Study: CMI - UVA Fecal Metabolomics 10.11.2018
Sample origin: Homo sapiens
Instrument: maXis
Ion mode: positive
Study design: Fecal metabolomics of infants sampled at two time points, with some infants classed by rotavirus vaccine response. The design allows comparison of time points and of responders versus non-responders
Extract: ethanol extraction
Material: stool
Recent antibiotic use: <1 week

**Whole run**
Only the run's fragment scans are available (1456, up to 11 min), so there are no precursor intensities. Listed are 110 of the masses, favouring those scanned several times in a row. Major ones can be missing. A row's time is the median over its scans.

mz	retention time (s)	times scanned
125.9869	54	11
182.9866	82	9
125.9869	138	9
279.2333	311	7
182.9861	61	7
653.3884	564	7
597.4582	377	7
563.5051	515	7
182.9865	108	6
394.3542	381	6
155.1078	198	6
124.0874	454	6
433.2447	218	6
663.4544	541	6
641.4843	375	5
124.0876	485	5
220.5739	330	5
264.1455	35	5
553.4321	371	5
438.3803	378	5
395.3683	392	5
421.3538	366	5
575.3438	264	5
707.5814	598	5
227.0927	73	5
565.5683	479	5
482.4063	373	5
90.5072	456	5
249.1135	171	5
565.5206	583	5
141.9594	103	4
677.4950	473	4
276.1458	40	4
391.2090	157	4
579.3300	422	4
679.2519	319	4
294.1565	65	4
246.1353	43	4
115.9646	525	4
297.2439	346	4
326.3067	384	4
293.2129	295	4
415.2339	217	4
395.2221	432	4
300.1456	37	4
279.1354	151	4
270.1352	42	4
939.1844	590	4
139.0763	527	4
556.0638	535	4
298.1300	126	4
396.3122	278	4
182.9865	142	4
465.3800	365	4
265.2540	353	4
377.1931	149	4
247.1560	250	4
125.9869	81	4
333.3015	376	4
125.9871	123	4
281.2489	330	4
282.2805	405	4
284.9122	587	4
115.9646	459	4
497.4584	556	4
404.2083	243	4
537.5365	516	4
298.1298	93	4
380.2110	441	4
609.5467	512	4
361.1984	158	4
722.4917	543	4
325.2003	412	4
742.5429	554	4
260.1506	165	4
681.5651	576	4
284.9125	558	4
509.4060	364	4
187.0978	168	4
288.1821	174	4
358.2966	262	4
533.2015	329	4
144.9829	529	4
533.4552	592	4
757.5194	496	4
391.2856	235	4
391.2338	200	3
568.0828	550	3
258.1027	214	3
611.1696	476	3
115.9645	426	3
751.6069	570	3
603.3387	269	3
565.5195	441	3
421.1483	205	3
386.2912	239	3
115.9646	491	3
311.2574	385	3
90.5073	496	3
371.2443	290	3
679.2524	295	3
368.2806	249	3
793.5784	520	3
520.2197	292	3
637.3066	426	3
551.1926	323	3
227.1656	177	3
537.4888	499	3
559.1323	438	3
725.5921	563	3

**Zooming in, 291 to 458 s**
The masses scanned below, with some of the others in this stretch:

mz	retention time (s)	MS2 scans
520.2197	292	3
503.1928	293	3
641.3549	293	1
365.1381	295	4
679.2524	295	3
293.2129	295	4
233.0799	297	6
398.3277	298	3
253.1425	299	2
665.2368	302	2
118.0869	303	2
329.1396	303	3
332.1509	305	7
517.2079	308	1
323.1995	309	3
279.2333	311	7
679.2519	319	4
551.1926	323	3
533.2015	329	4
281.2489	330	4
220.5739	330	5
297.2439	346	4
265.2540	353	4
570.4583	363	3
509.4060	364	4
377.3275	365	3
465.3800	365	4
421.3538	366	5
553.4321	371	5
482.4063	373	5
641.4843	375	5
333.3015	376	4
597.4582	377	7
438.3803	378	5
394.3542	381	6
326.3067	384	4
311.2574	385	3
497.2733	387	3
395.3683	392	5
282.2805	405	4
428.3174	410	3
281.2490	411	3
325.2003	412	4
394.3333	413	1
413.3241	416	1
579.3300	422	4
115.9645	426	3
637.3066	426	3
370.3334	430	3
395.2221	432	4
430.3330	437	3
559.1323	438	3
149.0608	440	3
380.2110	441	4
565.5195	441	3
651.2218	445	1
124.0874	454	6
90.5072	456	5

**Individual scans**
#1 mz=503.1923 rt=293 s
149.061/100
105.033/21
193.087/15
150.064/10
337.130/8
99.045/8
Likely formula C26H30O10 ([M+H]+, ion C26H31O10+). This scan alone may not settle the call.
Ranked candidates for C26H30O10 [M+H]+: O=C(CCC(=O)OCCOCCOC(=O)c1ccccc1)OCCOCCOC(=O)c1ccccc1 (in silico) (0.12); something else (0.88)
Peaks: 99.045: C5H7O2+; 149.061: C9H9O2+; 193.087: C11H13O3+; 337.130: C17H21O7+

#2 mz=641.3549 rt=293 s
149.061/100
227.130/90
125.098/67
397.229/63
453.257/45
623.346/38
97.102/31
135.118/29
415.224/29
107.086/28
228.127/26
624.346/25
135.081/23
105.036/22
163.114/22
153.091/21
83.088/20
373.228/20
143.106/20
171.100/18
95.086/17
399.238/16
Tentative composition C33H53O12+. This scan alone may not settle the call.

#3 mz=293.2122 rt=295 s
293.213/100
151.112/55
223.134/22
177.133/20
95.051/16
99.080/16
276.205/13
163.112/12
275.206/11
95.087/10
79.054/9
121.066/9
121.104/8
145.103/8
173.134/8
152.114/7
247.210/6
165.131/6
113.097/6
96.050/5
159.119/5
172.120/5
Composition C18H29O3+; not identified further.

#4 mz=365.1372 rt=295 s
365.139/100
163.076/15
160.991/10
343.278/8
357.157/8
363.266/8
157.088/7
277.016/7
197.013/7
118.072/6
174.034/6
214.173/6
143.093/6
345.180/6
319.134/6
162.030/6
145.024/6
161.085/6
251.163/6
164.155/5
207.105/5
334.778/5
Tentative composition C20H22NaO5+.

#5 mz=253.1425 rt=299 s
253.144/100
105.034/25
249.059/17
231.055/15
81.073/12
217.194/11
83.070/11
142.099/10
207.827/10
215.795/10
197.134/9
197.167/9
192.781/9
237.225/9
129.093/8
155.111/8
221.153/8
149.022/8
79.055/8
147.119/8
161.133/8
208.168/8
Tentative composition C12H22NaO4+. This scan alone may not settle the call.

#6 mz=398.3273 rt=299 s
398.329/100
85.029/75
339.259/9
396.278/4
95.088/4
Composition C23H44NO4+; not identified further. Class: Fatty Acyls. This scan alone may not settle the call.
Peaks: 85.029: C4H5O2+; 398.329: precursor

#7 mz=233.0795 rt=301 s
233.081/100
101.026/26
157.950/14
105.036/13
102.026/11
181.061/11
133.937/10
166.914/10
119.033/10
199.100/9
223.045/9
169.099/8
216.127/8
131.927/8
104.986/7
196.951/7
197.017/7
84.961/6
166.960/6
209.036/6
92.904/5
Tentative composition C11H14NaO4+. This scan alone may not settle the call.

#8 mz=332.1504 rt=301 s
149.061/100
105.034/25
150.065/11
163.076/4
C18H18O5, seen as [M+NH4]+; assigned to Diethylene glycol dibenzoate, O=C(OCCOCCOC(=O)c1ccccc1)c1ccccc1. Class: Benzene and substituted derivatives. This scan alone may not settle the call.
Ranked candidates for C18H18O5 [M+NH4]+: Diethylene glycol dibenzoate, O=C(OCCOCCOC(=O)c1ccccc1)c1ccccc1 (0.91); something else (0.09)
Peaks: 105.034: C7H5O+ benzoyl; 149.061: C9H9O2+ (*CCOC(=O)c1ccccc1); 163.076: C10H11O2+

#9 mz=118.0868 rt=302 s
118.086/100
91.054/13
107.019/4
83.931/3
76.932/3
Composition C5H12NO2+; not identified further.

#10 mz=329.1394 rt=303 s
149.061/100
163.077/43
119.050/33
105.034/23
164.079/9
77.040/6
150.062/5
Likely formula C19H20O5 ([M+H]+, ion C19H21O5+). This scan alone may not settle the call.
Peaks: 105.034: C7H5O+; 119.050: C8H7O+; 149.061: C9H9O2+

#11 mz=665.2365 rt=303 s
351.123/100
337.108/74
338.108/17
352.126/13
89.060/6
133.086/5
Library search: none. Ranked ion formulas (unconfirmed): C34H37N2O12+, score 0.09. Low-mass fragments fit 89.060 C4H9O2+.

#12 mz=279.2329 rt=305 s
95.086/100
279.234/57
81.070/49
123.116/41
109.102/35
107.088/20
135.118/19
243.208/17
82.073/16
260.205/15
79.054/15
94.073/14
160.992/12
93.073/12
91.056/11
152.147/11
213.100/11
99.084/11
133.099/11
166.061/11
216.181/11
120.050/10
Composition C18H31O2+; not identified further.

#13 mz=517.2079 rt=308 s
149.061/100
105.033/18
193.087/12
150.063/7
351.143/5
Likely formula C27H32O10 ([M+H]+, ion C27H33O10+). Class: Benzene and substituted derivatives.
Ranked candidates for C27H32O10 [M+H]+: O=C(CCCC(=O)OCCOCCOC(=O)c1ccccc1)OCCOCCOC(=O)c1ccccc1 (in silico) (0.15); CC(C)(C(=O)OCCOCCOC(=O)c1ccccc1)C(=O)OCCOCCOC(=O)c1ccccc1 (in silico) (0.03); something else (0.82)
Peaks: 105.033: C7H5O+; 149.061: C9H9O2+; 193.087: C11H13O3+

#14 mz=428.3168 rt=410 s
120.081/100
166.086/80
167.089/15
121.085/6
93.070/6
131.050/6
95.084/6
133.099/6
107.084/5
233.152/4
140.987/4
Likely formula C27H41NO3 ([M+H]+, ion C27H42NO3+). Class: Carboxylic acids and derivatives. This scan alone may not settle the call.
Peaks: 93.070: C7H9+; 120.081: C8H10N+; 131.050: C9H7O+; 166.086: C9H12NO2+

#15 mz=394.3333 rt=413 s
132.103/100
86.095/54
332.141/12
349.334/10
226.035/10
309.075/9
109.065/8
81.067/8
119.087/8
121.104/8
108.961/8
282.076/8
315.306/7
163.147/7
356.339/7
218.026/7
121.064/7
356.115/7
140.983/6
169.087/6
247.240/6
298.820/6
Probably FA 18:2 amide of leucine, C24H43NO3, as [M+H]+.
Peaks: 109.065: C7H9O+; 132.103: C6H14NO2+; 169.087: C9H13O3+; 315.306: C23H39+

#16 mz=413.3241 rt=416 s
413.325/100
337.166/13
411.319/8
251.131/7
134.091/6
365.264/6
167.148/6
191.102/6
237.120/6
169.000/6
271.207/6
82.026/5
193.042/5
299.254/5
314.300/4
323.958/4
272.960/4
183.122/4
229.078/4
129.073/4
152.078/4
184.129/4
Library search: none. No confident formula.

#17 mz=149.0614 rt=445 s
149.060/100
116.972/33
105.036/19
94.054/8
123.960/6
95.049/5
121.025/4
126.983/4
Composition C9H9O2+; not identified further. This scan alone may not settle the call.

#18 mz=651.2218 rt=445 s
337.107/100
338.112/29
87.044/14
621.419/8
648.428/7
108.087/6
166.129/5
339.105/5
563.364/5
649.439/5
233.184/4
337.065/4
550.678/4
Composition C36H36NaO10+; not identified further. This scan alone may not settle the call.
Peaks: 337.107: C18H18NaO5+; 339.105: C23H15O3+

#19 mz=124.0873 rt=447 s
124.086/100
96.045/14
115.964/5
Tentative composition C6H10N3+. This scan alone may not settle the call.

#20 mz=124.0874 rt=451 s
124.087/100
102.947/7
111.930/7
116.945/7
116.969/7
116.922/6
Tentative composition C6H10N3+.

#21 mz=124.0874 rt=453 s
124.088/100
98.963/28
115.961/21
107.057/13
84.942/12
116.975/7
Likely formula C6H9N3 ([M+H]+, ion C6H10N3+).

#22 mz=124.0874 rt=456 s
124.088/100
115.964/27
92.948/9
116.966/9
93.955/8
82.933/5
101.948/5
Tentative composition C6H10N3+. This scan alone may not settle the call.

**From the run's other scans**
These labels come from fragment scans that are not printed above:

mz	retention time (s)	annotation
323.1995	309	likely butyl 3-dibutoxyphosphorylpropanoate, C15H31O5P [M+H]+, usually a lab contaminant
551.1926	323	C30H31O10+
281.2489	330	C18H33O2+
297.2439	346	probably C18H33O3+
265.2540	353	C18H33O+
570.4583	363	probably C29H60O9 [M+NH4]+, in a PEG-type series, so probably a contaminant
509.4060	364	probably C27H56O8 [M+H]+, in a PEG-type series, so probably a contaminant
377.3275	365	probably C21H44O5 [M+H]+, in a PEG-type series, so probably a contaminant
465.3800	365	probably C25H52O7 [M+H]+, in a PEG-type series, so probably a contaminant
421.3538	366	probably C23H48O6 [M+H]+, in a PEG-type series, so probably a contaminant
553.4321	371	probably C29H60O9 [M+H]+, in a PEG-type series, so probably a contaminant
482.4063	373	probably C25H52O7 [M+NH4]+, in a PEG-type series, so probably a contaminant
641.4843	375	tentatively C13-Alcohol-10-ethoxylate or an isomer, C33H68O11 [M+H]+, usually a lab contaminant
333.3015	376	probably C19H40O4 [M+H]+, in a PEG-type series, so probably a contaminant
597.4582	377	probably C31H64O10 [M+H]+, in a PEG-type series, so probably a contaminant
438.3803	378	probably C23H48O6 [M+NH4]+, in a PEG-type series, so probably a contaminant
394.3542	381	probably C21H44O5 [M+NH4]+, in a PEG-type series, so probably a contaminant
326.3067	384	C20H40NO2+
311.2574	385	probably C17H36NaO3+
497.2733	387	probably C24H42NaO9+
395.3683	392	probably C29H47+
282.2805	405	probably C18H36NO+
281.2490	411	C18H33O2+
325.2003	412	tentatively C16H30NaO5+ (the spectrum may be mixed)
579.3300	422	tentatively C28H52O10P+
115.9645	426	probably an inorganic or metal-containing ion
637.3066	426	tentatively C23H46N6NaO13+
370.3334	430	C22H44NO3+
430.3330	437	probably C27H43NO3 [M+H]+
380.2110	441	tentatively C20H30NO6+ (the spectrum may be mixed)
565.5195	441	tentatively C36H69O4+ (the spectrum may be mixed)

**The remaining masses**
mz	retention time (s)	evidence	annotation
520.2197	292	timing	probably [M+NH4]+ of the molecule that gives 503.1928 (C26H30O10)
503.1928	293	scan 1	probably C26H30O10 [M+H]+
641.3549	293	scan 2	tentatively C33H53O12+
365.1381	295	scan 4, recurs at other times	tentatively C20H22NaO5+ (perhaps background, or a peak's tail)
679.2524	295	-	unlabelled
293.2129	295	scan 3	probably C18H29O3+
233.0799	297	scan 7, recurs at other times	tentatively C11H14NaO4+ (perhaps background, or a peak's tail)
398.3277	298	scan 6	probably C23H44NO4+
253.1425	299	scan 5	tentatively C12H22NaO4+
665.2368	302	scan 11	unlabelled
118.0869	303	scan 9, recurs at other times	probably C5H12NO2+ (perhaps background, or a peak's tail)
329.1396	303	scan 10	probably C19H20O5 [M+H]+
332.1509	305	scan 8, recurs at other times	likely Diethylene glycol dibenzoate, C18H18O5 [M+NH4]+, usually a lab contaminant (perhaps background, or a peak's tail)
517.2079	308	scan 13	probably C27H32O10 [M+H]+
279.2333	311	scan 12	probably C18H31O2+
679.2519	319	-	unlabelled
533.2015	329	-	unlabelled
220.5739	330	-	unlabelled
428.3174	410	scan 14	probably C27H41NO3 [M+H]+
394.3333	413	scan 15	likely FA 18:2 amide of leucine, C24H43NO3 [M+H]+
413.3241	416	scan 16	unlabelled
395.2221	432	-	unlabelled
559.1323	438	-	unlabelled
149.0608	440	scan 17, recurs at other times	probably C9H9O2+ (perhaps background, or a peak's tail)
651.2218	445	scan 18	probably C36H36NaO10+
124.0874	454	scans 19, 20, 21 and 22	probably C6H9N3 [M+H]+
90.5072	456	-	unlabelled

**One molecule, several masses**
- At 293 s, 2 masses probably come from one molecule, C26H30O10: 503.1928 [M+H]+ and 520.2197 [M+NH4]+.